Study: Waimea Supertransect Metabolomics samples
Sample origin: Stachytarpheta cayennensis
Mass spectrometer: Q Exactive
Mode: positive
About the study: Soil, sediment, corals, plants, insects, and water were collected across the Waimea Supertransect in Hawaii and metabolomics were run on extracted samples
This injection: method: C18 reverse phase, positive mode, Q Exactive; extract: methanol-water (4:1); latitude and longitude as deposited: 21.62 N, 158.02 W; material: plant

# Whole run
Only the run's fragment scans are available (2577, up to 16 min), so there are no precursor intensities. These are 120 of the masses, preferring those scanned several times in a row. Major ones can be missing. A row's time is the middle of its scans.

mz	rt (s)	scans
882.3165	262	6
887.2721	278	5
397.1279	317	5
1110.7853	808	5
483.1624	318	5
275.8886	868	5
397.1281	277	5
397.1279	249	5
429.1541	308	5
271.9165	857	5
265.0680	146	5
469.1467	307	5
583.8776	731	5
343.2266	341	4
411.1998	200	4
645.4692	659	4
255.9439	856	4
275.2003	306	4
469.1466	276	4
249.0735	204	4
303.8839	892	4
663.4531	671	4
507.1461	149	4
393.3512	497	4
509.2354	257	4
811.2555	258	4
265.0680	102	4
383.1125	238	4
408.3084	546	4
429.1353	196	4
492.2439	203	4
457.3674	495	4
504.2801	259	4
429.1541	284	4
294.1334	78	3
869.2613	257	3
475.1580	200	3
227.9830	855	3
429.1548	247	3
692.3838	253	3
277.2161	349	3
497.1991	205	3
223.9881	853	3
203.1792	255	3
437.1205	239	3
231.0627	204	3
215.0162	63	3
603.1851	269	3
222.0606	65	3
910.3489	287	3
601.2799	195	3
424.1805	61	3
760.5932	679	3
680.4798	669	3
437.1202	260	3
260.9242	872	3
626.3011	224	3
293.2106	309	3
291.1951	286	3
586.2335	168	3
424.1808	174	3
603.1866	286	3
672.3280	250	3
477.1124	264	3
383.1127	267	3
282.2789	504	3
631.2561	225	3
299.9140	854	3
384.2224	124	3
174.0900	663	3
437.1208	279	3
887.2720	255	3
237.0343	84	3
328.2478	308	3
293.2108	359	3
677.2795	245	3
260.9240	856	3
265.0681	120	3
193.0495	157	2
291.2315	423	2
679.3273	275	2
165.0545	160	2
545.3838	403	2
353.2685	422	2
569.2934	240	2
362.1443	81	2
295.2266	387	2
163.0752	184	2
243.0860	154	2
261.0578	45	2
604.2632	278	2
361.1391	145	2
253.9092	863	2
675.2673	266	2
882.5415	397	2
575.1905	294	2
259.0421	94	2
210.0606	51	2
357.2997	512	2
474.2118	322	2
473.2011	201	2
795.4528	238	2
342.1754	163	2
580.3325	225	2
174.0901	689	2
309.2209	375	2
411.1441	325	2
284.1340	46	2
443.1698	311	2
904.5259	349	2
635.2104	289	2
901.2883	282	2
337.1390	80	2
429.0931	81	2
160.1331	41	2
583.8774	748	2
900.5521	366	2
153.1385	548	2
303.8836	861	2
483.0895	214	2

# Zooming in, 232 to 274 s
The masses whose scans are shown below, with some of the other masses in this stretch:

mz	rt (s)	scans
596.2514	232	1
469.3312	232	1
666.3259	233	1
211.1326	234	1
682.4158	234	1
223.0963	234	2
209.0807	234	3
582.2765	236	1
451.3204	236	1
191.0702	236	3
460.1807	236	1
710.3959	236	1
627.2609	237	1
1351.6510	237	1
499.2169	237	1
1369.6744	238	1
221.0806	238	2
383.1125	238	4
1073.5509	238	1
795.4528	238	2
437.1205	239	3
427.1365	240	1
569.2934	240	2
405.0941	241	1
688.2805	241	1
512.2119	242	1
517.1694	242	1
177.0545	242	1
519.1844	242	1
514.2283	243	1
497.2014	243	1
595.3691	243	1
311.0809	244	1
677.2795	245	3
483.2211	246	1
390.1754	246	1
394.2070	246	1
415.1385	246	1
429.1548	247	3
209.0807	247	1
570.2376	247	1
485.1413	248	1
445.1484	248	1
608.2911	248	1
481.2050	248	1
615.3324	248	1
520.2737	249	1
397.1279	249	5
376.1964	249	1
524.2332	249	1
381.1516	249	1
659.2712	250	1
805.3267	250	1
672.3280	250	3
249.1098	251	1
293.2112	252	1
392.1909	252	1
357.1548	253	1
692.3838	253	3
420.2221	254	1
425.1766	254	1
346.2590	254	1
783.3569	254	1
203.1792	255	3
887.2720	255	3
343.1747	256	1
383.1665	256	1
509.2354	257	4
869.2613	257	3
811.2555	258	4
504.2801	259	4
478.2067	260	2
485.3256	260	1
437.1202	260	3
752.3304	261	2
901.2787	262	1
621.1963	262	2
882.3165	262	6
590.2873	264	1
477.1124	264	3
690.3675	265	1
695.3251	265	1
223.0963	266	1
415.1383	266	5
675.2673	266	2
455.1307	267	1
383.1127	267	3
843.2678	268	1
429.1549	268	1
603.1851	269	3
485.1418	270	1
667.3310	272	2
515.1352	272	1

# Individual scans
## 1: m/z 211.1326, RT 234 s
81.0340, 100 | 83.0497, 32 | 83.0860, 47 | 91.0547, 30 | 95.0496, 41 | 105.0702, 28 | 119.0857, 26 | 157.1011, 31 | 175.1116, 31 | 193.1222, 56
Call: Composition C12H19O3+; not identified further. (p = 1.00).
Candidates for C12H18O3 [M+H]+, with the chance of each:
2-furan-octanoic acid, O=C(O)CCCCCCCc1ccco1 33%
none of these 67%
Assigned peaks:
81.0340 = C5H5O+
83.0497 = C5H7O+
83.0860 = C6H11+
91.0547 = C7H7+
95.0496 = C6H7O+
105.0702 = C8H9+
119.0857 = C9H11+ (loss of C3H8O3)
157.1011 = C12H13+ (loss of 3 H2O)
175.1116 = C12H15O+ (loss of 2 H2O)
193.1222 = C12H17O2+ (loss of H2O)

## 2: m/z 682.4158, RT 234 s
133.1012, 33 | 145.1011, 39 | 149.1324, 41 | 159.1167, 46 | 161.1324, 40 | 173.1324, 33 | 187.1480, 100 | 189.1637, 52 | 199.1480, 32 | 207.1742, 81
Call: Likely formula C36H56O11 ([M+NH4]+, ion C36H60NO11+). (p = 0.99). Class: Prenol lipids.
Assigned peaks:
133.1012 = C10H13+
145.1011 = C11H13+
149.1324 = C11H17+
159.1167 = C12H15+
161.1324 = C12H17+
173.1324 = C13H17+
187.1480 = C14H19+
189.1637 = C14H21+
199.1480 = C15H19+
207.1742 = C14H23O+

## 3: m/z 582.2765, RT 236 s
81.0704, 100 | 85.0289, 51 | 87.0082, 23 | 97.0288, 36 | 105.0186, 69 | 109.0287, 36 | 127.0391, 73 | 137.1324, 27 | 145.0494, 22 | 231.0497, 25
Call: Likely formula C25H40O14 ([M+NH4]+, ion C25H44NO14+). (p = 0.98).
Assigned peaks:
81.0704 = C6H9+
85.0289 = C4H5O2+
87.0082 = C3H3O3+
97.0288 = C5H5O2+
105.0186 = C3H5O4+
109.0287 = C6H5O2+
127.0391 = C6H7O3+
137.1324 = C10H17+
145.0494 = C6H9O4+
231.0497 = C9H11O7+

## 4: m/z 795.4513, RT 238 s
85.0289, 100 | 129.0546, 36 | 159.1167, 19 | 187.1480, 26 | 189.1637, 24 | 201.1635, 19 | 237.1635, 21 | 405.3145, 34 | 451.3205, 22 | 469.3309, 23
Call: Likely formula C42H66O14 ([M+H]+, ion C42H67O14+). (p = 0.91).
Assigned peaks:
85.0289 = C4H5O2+
129.0546 = C6H9O3+
159.1167 = C12H15+
187.1480 = C14H19+
189.1637 = C14H21+
201.1635 = C15H21+
237.1635 = C18H21+
405.3145 = C29H41O+
451.3205 = C30H43O3+
469.3309 = C30H45O4+

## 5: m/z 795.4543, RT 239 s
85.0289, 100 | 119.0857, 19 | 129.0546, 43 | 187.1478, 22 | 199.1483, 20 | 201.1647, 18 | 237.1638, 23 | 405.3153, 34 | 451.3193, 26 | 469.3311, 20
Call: Likely formula C42H66O14 ([M+H]+, ion C42H67O14+). (p = 0.90).
Assigned peaks:
85.0289 = C4H5O2+
119.0857 = C9H11+
129.0546 = C6H9O3+
187.1478 = C14H19+
199.1483 = C15H19+
201.1647 = C15H21+
237.1638 = C18H21+
405.3153 = C29H41O+
469.3311 = C30H45O4+

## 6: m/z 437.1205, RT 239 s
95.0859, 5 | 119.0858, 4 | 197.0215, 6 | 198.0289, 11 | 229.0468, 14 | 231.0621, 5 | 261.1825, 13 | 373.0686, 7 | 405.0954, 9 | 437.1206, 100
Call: Likely formula C22H22O8 ([M+Na]+, ion C22H22NaO8+). (p = 0.90).
Assigned peaks:
95.0859 = C7H11+
119.0858 = C9H11+
197.0215 = C10H6NaO3+
198.0289 = C10H7NaO3+•
229.0468 = C11H10NaO4+
405.0954 = C21H18NaO7+ (loss of CH4O)
437.1206 = precursor

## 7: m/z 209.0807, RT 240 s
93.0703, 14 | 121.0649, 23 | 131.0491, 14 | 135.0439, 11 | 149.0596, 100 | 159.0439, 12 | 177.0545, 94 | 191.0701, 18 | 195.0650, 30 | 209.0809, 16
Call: Composition C11H13O4+; not identified further. (p = 1.00).
Assigned peaks:
93.0703 = C7H9+
121.0649 = C8H9O+ (loss of C3H4O3)
131.0491 = C9H7O+ (loss of C2H6O3)
135.0439 = C8H7O2+ (loss of C3H6O2)
149.0596 = C9H9O2+ (loss of C2H4O2)
159.0439 = C10H7O2+
177.0545 = C10H9O3+ (loss of CH4O)
191.0701 = C11H11O3+ (loss of H2O)
195.0650 = C10H11O4+ (loss of CH2)
209.0809 = precursor

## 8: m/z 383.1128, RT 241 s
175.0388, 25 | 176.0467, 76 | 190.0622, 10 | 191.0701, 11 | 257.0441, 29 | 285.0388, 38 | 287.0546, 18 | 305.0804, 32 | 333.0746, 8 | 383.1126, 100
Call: Composition C21H19O7+; not identified further. (p = 0.96).
Assigned peaks:
175.0388 = C10H7O3+
176.0467 = C10H8O3+•
190.0622 = C11H10O3+•
191.0701 = C11H11O3+
257.0441 = C14H9O5+
285.0388 = C15H9O6+ (loss of C6H10O)
287.0546 = C15H11O6+ (loss of C6H8O)
305.0804 = C19H13O4+ (loss of C2H6O3)
383.1126 = precursor

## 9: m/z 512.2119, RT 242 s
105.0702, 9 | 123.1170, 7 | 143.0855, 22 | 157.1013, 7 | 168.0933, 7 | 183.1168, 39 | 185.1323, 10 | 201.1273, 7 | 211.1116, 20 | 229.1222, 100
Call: Likely formula C24H30O11 ([M+NH4]+, ion C24H34NO11+). (p = 0.99).
Assigned peaks:
105.0702 = C8H9+
123.1170 = C9H15+
143.0855 = C11H11+
157.1013 = C12H13+
183.1168 = C14H15+
185.1323 = C14H17+
201.1273 = C14H17O+
211.1116 = C15H15O+
229.1222 = C15H17O2+

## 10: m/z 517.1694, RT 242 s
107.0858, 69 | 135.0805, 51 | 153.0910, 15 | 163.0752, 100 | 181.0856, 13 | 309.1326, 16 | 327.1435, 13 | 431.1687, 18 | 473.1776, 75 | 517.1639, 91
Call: Small ions: 135.0805 C9H11O+, 107.0858 C8H11+. No formula scored well. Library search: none.

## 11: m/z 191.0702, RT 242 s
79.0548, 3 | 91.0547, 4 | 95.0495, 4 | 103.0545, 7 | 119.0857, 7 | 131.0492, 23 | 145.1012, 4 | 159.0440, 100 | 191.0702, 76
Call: Level 3: related to the [M+H-H2O]+ ion of Sinapyl alcohol, COc1cc(C=CCO)cc(OC)c1O, with -H2 (-2.0157 Da). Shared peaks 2, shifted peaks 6. That gives C11H11O3+. The link is tentative.
Assigned peaks:
79.0548 = C6H7+
91.0547 = C7H7+
95.0495 = C6H7O+ (loss of C5H4O2)
103.0545 = C8H7+ (loss of C3H4O3)
119.0857 = C9H11+ (loss of C2O3)
131.0492 = C9H7O+ (loss of C2H4O2)
159.0440 = C10H7O2+ (loss of CH4O)
191.0702 = precursor

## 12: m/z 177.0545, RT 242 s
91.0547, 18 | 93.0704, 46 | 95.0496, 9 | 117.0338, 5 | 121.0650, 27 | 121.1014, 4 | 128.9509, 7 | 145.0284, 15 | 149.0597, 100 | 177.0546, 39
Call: Composition C10H9O3+; not identified further. (p = 1.00).
Assigned peaks:
91.0547 = C7H7+ (loss of C3H2O3)
93.0704 = C7H9+ (loss of C3O3)
95.0496 = C6H7O+ (loss of C4H2O2)
117.0338 = C8H5O+ (loss of C2H4O2)
121.0650 = C8H9O+ (loss of C2O2)
145.0284 = C9H5O2+ (loss of CH4O)
149.0597 = C9H9O2+ (loss of CO)
177.0546 = precursor

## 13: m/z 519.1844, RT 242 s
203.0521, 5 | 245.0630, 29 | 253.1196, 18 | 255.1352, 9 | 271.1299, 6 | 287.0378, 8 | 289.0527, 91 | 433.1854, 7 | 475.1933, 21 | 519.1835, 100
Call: Best ion formula, uncertain: C24H32NaO11+. This ion alone may not settle the call. (p = 0.64).
Assigned peaks:
203.0521 = C6H12NaO6+
245.0630 = C8H14NaO7+
253.1196 = C15H18NaO2+
255.1352 = C15H20NaO2+
271.1299 = C15H20NaO3+
287.0378 = C9H12NaO9+
289.0527 = C9H14NaO9+
433.1854 = C23H29O8+ (loss of CH3NaO3)
475.1933 = C23H32NaO9+ (loss of CO2)
519.1835 = precursor

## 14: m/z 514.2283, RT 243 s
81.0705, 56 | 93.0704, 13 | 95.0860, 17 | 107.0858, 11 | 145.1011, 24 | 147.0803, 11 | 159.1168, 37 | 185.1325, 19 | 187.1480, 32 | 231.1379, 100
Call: Likely formula C24H32O11 ([M+NH4]+, ion C24H36NO11+). (p = 0.76).
Assigned peaks:
81.0705 = C6H9+
93.0704 = C7H9+
95.0860 = C7H11+
107.0858 = C8H11+
145.1011 = C11H13+
147.0803 = C10H11O+
159.1168 = C12H15+
185.1325 = C14H17+
187.1480 = C14H19+
231.1379 = C15H19O2+

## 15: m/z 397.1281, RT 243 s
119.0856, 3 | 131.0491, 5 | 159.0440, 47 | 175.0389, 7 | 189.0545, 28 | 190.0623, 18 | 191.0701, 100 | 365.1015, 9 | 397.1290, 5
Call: Composition C22H21O7+; not identified further. (p = 0.99).
Assigned peaks:
131.0491 = C9H7O+
159.0440 = C10H7O2+
175.0389 = C10H7O3+
189.0545 = C11H9O3+
190.0623 = C11H10O3+•
191.0701 = C11H11O3+
365.1015 = C21H17O6+ (loss of CH4O)
397.1290 = precursor

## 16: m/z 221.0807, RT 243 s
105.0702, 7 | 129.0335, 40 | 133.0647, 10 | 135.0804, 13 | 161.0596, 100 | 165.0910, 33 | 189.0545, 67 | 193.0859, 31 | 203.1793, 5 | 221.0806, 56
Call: Composition C12H13O4+; not identified further. (p = 1.00).
Assigned peaks:
105.0702 = C8H9+
129.0335 = C9H5O+ (loss of C3H8O3)
133.0647 = C9H9O+ (loss of C3H4O3)
135.0804 = C9H11O+ (loss of C3H2O3)
161.0596 = C10H9O2+ (loss of C2H4O2)
165.0910 = C10H13O2+ (loss of C2O2)
189.0545 = C11H9O3+ (loss of CH4O)
193.0859 = C11H13O3+ (loss of CO)
221.0806 = precursor

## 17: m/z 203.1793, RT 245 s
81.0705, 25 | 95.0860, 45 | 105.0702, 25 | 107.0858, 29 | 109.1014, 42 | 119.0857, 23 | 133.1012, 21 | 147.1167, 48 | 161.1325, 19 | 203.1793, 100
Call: Composition C15H23+; not identified further. (p = 1.00).
Assigned peaks:
81.0705 = C6H9+
95.0860 = C7H11+
105.0702 = C8H9+ (loss of C7H14)
107.0858 = C8H11+ (loss of C7H12)
109.1014 = C8H13+ (loss of C7H10)
119.0857 = C9H11+ (loss of C6H12)
133.1012 = C10H13+ (loss of C5H10)
147.1167 = C11H15+ (loss of C4H8)
161.1325 = C12H17+ (loss of C3H6)
203.1793 = precursor

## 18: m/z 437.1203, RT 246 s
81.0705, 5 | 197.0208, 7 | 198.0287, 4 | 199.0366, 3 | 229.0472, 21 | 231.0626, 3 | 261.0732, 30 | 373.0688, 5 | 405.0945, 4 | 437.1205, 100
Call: Likely formula C22H22O8 ([M+Na]+, ion C22H22NaO8+). (p = 0.96).
Assigned peaks:
81.0705 = C6H9+
197.0208 = C10H6NaO3+
198.0287 = C10H7NaO3+•
199.0366 = C10H8NaO3+
229.0472 = C11H10NaO4+
231.0626 = C11H12NaO4+
261.0732 = C12H14NaO5+
405.0945 = C21H18NaO7+ (loss of CH4O)
437.1205 = precursor

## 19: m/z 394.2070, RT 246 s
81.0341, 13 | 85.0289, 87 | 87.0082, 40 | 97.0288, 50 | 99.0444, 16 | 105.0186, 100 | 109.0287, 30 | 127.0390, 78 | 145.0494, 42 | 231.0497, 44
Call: Likely formula C17H28O9 ([M+NH4]+, ion C17H32NO9+). (p = 1.00).
Assigned peaks:
81.0341 = C5H5O+
85.0289 = C4H5O2+
87.0082 = C3H3O3+
97.0288 = C5H5O2+
99.0444 = C5H7O2+
105.0186 = C3H5O4+
109.0287 = C6H5O2+
127.0390 = C6H7O3+
145.0494 = C6H9O4+

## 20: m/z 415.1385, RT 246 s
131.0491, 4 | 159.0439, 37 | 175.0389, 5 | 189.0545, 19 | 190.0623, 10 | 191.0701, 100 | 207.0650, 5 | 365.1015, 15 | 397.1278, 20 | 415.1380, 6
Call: Composition C22H23O8+; not identified further. (p = 1.00).
Assigned peaks:
131.0491 = C9H7O+
159.0439 = C10H7O2+
175.0389 = C10H7O3+
189.0545 = C11H9O3+
190.0623 = C11H10O3+•
191.0701 = C11H11O3+
207.0650 = C11H11O4+
365.1015 = C21H17O6+
397.1278 = C22H21O7+ (loss of H2O)
415.1380 = precursor

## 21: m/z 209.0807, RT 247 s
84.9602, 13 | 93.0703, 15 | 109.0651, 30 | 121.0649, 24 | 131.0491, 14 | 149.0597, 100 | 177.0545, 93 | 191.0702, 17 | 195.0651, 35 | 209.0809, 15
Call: Composition C11H13O4+; not identified further. (p = 1.00).
Assigned peaks:
93.0703 = C7H9+
109.0651 = C7H9O+
121.0649 = C8H9O+ (loss of C3H4O3)
131.0491 = C9H7O+ (loss of C2H6O3)
149.0597 = C9H9O2+ (loss of C2H4O2)
177.0545 = C10H9O3+ (loss of CH4O)
191.0702 = C11H11O3+ (loss of H2O)
195.0651 = C10H11O4+ (loss of CH2)
209.0809 = precursor

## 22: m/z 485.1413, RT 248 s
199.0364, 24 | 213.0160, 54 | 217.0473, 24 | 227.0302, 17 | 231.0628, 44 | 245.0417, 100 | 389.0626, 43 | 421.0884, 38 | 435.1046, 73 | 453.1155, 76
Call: Likely formula C23H26O10 ([M+Na]+, ion C23H26NaO10+). (p = 0.92).
Assigned peaks:
199.0364 = C10H8NaO3+
213.0160 = C10H6NaO4+
217.0473 = C10H10NaO4+
231.0628 = C11H12NaO4+
245.0417 = C11H10NaO5+
453.1155 = C22H22NaO9+ (loss of CH4O)

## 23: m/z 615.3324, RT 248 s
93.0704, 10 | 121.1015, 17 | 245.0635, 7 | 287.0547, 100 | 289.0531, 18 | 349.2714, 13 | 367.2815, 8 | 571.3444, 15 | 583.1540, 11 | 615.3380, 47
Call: Likely formula C29H52O12 ([M+Na]+, ion C29H52NaO12+). This scan alone may not settle the call. (p = 0.76).
Assigned peaks:
93.0704 = C7H9+
121.1015 = C9H13+
245.0635 = C8H14NaO7+
287.0547 = C15H11O6+
289.0531 = C9H14NaO9+
349.2714 = C20H38NaO3+
367.2815 = C20H40NaO4+
571.3444 = C28H52NaO10+ (loss of CO2)
615.3380 = precursor

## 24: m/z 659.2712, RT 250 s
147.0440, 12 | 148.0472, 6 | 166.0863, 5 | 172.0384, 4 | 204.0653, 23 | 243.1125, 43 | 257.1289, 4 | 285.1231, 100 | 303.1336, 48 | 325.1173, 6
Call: Composition C35H39N4O9+; not identified further. (p = 0.93). Class: Tetrapyrroles and derivatives.
Assigned peaks:
147.0440 = C9H7O2+
166.0863 = C9H12NO2+
204.0653 = C11H10NO3+
243.1125 = C14H15N2O2+
257.1289 = C15H17N2O2+
285.1231 = C16H17N2O3+
303.1336 = C16H19N2O4+

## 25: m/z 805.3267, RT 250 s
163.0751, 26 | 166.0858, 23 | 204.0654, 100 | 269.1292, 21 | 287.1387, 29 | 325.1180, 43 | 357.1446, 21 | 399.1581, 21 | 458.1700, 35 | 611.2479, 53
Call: Level 3: C41H48N4O13 | [M+H]+ | Ep-PxB-5 or isomer | C=CC1=C(C)C(=Cc2[nH]c(C3c4[nH]c(Cc5[nH]c(C=O)c(C)c5CCOC5OC(CO)C(O)C(O)C5O)c(C)c4C(=O)C3C(=O)OC)c(CCC(=O)O)c2C)NC1=O.
Assigned peaks:
166.0858 = C9H12NO2+
204.0654 = C11H10NO3+
269.1292 = C16H17N2O2+
287.1387 = C16H19N2O3+
325.1180 = C18H17N2O4+
357.1446 = C19H21N2O5+
399.1581 = C24H21N3O3+•
458.1700 = C23H26N2O8+•

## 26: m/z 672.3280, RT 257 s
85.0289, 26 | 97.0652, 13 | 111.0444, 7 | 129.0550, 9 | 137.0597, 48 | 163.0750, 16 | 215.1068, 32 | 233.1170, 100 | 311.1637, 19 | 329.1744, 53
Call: Small ions: 129.0550 C6H9O3+, 111.0444 C6H7O2+, 97.0652 C6H9O+, 85.0289 C4H5O2+. Tentative formulas, best first: C38H46N3O8+, score 0.08. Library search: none.

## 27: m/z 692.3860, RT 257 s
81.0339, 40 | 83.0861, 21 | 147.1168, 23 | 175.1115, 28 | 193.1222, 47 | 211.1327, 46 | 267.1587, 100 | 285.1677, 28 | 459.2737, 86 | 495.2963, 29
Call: Probably MGDG 24:4;O4, C33H54O14, as [M+NH4]+. (p = 0.72).
Assigned peaks:
81.0339 = C5H5O+
83.0861 = C6H11+
147.1168 = C11H15+
175.1115 = C12H15O+
193.1222 = C12H17O2+
211.1327 = C12H19O3+
267.1587 = C15H23O4+
495.2963 = C27H43O8+

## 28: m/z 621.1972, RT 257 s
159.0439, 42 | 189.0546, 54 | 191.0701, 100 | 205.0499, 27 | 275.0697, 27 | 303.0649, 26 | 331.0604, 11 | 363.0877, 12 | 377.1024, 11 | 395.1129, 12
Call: Tentative formulas, best first: C34H29N4O8+, score 0.32. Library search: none.

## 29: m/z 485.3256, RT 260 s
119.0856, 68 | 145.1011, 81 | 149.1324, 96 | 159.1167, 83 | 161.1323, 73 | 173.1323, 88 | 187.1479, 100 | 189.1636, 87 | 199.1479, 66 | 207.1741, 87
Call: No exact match. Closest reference: Machaerogenin, CC1(CO)CC2C3=CCC4C5(C)CCC(O)C(C)(C)C5CCC4(C)C3(C)CCC23CC1OC3=O ([M+H]+ 471.3469), shifted by +13.9793 (+O -H2). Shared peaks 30, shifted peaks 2. So [M+H]+ of C30H44O5. The formula is firmer than the structure.
Assigned peaks:
119.0856 = C9H11+
145.1011 = C11H13+
149.1324 = C11H17+
159.1167 = C12H15+
161.1323 = C12H17+
173.1323 = C13H17+
187.1479 = C14H19+
189.1636 = C14H21+
199.1479 = C15H19+

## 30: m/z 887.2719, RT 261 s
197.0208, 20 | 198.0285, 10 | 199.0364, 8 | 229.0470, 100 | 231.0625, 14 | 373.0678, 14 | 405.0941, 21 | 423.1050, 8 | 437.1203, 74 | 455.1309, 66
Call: Best ion formula, uncertain: C44H48NaO18+. (p = 0.70).
Assigned peaks:
197.0208 = C10H6NaO3+
199.0364 = C10H8NaO3+
229.0470 = C11H10NaO4+
231.0625 = C11H12NaO4+
373.0678 = C20H14NaO6+
405.0941 = C21H18NaO7+
423.1050 = C21H20NaO8+
437.1203 = C22H22NaO8+
455.1309 = C22H24NaO9+

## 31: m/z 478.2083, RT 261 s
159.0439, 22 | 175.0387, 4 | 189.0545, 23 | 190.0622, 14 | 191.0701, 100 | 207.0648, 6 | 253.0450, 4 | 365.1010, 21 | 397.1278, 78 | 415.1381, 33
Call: Likely formula C24H28O9 ([M+NH4]+, ion C24H32NO9+). (p = 0.82).
Assigned peaks:
159.0439 = C10H7O2+
175.0387 = C10H7O3+
189.0545 = C11H9O3+
190.0622 = C11H10O3+•
191.0701 = C11H11O3+
207.0648 = C11H11O4+
397.1278 = C22H21O7+
415.1381 = C22H23O8+

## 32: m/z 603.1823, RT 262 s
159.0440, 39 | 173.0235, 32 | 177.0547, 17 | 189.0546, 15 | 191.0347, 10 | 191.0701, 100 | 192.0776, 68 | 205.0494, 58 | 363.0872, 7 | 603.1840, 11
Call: Likely formula C31H32O11 ([M+Na]+, ion C31H32NaO11+). This scan alone may not settle the call. (p = 0.82).
Candidates for C31H32O11 [M+Na]+, with the chance of each:
COc1cc(C(=O)C(CO)Oc2c(OC)cc(C3Oc4c(OC)cc(C=CC=O)cc4C3CO)cc2OC)ccc1O (in silico) 13%
none of these 87%
Assigned peaks:
159.0440 = C10H7O2+
177.0547 = C10H9O3+
189.0546 = C11H9O3+
191.0347 = C10H7O4+
191.0701 = C11H11O3+
192.0776 = C11H12O3+•
205.0494 = C11H9O4+
363.0872 = C21H15O6+
603.1840 = precursor

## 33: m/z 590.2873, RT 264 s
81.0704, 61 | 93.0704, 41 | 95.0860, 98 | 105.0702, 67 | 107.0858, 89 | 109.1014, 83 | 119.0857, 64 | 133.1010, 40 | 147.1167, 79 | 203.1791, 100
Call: Small ions: 147.1167 C11H15+, 133.1010 C10H13+, 119.0857 C9H11+, 109.1014 C8H13+, 107.0858 C8H11+, 105.0702 C8H9+, 95.0860 C7H11+, 93.0704 C7H9+, 81.0704 C6H9+. Tentative formulas, best first: C31H45NO8P+, score 0.35. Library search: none.

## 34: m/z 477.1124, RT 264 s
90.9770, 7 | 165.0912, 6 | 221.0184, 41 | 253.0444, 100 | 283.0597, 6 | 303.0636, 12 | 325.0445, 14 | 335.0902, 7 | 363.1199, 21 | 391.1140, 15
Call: Losses from the precursor: C3H2O3 to 391.1140. Small ions: 165.0912 C10H13O2+. No formula scored well. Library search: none.

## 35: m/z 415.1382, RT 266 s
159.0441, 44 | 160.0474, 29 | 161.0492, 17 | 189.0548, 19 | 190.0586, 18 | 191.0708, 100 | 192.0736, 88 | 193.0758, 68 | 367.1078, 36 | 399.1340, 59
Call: Best ion formula, uncertain: C22H23O8+. Much of the strong signal is not assigned to this ion.

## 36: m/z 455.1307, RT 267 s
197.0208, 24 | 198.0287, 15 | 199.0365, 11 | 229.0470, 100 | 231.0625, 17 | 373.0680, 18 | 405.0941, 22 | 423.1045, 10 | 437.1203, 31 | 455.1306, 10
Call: Best ion formula, uncertain: C22H24NaO9+. (p = 0.66).
Assigned peaks:
197.0208 = C10H6NaO3+
198.0287 = C10H7NaO3+•
199.0365 = C10H8NaO3+
229.0470 = C11H10NaO4+
231.0625 = C11H12NaO4+
423.1045 = C21H20NaO8+ (loss of CH4O)
437.1203 = C22H22NaO8+ (loss of H2O)
455.1306 = precursor

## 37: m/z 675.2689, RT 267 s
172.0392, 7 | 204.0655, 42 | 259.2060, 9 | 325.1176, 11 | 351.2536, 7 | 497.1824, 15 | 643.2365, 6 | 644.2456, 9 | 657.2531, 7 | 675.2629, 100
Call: No formula scored well. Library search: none.

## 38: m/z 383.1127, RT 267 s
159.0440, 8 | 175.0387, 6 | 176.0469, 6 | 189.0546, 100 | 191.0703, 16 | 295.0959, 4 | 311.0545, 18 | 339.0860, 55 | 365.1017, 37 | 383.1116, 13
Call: Composition C21H19O7+; not identified further. This scan alone may not settle the call. (p = 0.90).
Assigned peaks:
159.0440 = C10H7O2+
175.0387 = C10H7O3+
189.0546 = C11H9O3+
191.0703 = C11H11O3+
311.0545 = C17H11O6+ (loss of C4H8O)
339.0860 = C19H15O6+ (loss of C2H4O)
365.1017 = C21H17O6+ (loss of H2O)
383.1116 = precursor

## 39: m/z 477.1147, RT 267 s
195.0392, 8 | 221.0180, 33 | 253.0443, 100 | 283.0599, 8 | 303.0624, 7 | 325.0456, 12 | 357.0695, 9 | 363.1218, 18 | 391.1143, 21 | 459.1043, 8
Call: Losses from the precursor: C3H2O3 to 391.1143. No formula scored well. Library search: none.

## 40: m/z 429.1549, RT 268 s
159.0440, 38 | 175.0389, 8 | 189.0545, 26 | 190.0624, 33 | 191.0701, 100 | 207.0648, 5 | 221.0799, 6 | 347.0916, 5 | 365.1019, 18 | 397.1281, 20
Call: Likely formula C23H24O8 ([M+H]+, ion C23H25O8+). (p = 0.88).
Candidates for C23H24O8 [M+H]+, with the chance of each:
COC(=O)C=Cc1ccc(OCOc2ccc(C=CC(=O)OC)cc2OC)c(OC)c1 18%
COC(=O)C=Cc1cc(OC)c2c(c1)C(C(=O)OC)C(c1ccc(OC)c(OC)c1)O2 7%
none of these 75%
Assigned peaks:
159.0440 = C10H7O2+
175.0389 = C10H7O3+
189.0545 = C11H9O3+
190.0624 = C11H10O3+•
191.0701 = C11H11O3+
207.0648 = C11H11O4+
347.0916 = C21H15O5+
365.1019 = C21H17O6+
397.1281 = C22H21O7+ (loss of CH4O)

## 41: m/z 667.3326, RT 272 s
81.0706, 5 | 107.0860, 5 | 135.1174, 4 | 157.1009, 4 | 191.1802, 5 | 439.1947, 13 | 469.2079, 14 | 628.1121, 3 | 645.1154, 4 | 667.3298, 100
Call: Small ions: 157.1009 C12H13+, 135.1174 C10H15+, 107.0860 C8H11+. No formula scored well. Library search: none.

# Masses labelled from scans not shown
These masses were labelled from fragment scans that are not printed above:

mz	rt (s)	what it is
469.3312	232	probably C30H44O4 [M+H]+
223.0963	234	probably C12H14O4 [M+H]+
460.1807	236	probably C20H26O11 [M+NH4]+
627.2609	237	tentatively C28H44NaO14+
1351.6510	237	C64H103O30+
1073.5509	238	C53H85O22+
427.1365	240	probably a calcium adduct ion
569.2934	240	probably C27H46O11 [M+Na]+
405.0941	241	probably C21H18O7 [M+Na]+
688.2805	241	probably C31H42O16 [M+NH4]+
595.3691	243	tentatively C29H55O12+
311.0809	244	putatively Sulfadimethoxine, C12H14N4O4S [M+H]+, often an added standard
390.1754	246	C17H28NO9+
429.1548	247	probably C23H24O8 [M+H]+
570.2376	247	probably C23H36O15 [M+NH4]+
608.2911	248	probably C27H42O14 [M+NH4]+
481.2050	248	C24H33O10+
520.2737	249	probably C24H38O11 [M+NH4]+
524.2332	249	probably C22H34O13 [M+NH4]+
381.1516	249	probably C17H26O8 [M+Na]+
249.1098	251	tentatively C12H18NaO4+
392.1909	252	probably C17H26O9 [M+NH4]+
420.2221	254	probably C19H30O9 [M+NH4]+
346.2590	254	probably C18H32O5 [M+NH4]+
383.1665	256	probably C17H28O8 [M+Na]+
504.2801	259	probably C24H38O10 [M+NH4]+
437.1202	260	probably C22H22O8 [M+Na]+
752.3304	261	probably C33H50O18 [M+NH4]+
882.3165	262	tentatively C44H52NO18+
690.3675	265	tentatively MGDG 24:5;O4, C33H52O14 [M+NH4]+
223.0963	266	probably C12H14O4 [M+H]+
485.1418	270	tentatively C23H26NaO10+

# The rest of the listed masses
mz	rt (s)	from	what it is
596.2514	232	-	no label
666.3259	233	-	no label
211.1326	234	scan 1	C12H19O3+
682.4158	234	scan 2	probably C36H56O11 [M+NH4]+
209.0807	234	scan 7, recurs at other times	C11H13O4+ (perhaps background, or a peak's tail)
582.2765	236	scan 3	probably C25H40O14 [M+NH4]+
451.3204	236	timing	probably [M+H-H2O]+ of the molecule that gives 469.3312 (C30H44O4)
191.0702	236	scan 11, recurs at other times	C11H11O3+ (perhaps background, or a peak's tail)
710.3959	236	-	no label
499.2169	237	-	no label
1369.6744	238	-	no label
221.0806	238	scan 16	C12H13O4+
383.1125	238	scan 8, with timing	probably [M+H]+ of the molecule that gives 405.0941 (C21H18O7)
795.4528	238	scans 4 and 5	probably C42H66O14 [M+H]+
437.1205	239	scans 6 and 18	probably C22H22O8 [M+Na]+
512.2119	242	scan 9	probably C24H30O11 [M+NH4]+
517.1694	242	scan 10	no label
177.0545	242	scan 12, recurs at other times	C10H9O3+ (perhaps background, or a peak's tail)
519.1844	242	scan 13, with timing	probably [M+Na]+ of the molecule that gives 514.2283 (C24H32O11)
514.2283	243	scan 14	probably C24H32O11 [M+NH4]+
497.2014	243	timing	probably [M+H]+ of the molecule that gives 514.2283 (C24H32O11)
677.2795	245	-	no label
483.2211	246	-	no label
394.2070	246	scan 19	probably C17H28O9 [M+NH4]+
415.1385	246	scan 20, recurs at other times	C22H23O8+ (perhaps background, or a peak's tail)
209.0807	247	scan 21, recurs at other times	C11H13O4+ (perhaps background, or a peak's tail)
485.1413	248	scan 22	probably C23H26O10 [M+Na]+
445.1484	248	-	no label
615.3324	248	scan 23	probably C29H52O12 [M+Na]+
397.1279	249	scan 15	C22H21O7+
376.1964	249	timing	probably [M+NH4]+ of the molecule that gives 381.1516 (C17H26O8)
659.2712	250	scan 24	C35H39N4O9+
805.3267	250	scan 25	tentatively Ep-PxB-5 or an isomer, C41H48N4O13 [M+H]+
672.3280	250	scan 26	no label
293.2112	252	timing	probably [M+H-2H2O]+ of the molecule that gives 346.2590 (C18H32O5)
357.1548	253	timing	probably [M+H-H2O]+ of the molecule that gives 392.1909 (C17H26O9)
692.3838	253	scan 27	likely MGDG 24:4;O4, C33H54O14 [M+NH4]+
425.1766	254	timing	probably [M+Na]+ of the molecule that gives 420.2221 (C19H30O9)
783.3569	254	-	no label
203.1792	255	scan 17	C15H23+
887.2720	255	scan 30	tentatively C44H48NaO18+
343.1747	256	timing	probably [M+H-H2O]+ of the molecule that gives 383.1665 (C17H28O8)
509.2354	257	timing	probably [M+Na]+ of the molecule that gives 504.2801 (C24H38O10)
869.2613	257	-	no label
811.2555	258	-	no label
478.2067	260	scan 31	probably C24H28O9 [M+NH4]+
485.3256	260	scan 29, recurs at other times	probably C30H44O5 [M+H]+ (perhaps background, or a peak's tail)
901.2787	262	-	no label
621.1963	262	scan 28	no label
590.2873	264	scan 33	no label
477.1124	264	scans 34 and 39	no label
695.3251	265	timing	probably [M+Na]+ of the molecule that gives 690.3675 (tentatively MGDG 24:5;O4)
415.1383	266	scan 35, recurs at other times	tentatively C22H23O8+ (the spectrum may be mixed) (perhaps background, or a peak's tail)
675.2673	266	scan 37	no label
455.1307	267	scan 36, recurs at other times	tentatively C22H24NaO9+ (perhaps background, or a peak's tail)
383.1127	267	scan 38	probably C21H19O7+
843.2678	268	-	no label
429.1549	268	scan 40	probably C23H24O8 [M+H]+
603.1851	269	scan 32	probably C31H32O11 [M+Na]+
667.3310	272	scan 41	no label
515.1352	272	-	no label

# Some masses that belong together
- At 232 s, 2 masses probably come from one molecule, C30H44O4: 469.3312 [M+H]+ and 451.3204 [M+H-H2O]+.
- At 241 s, 2 masses probably come from one molecule, C21H18O7: 405.0941 [M+Na]+ and 383.1125 [M+H]+.
- At 243 s, 3 masses probably come from one molecule, C24H32O11: 514.2283 [M+NH4]+, 497.2014 [M+H]+ and 519.1844 [M+Na]+.
- At 249 s, 2 masses probably come from one molecule, C17H26O8: 381.1516 [M+Na]+ and 376.1964 [M+NH4]+.
- At 252 s, 2 masses probably come from one molecule, C17H26O9: 392.1909 [M+NH4]+ and 357.1548 [M+H-H2O]+.
- At 254 s, 2 masses probably come from one molecule, C19H30O9: 420.2221 [M+NH4]+ and 425.1766 [M+Na]+.
- At 254 s, 2 masses probably come from one molecule, C18H32O5: 346.2590 [M+NH4]+ and 293.2112 [M+H-2H2O]+.
- At 256 s, 2 masses probably come from one molecule, C17H28O8: 383.1665 [M+Na]+ and 343.1747 [M+H-H2O]+.
- At 259 s, 2 masses probably come from one molecule, C24H38O10: 504.2801 [M+NH4]+ and 509.2354 [M+Na]+.
- At 265 s, 2 masses probably come from one molecule, tentatively MGDG 24:5;O4 (C33H52O14): 690.3675 [M+NH4]+ and 695.3251 [M+Na]+.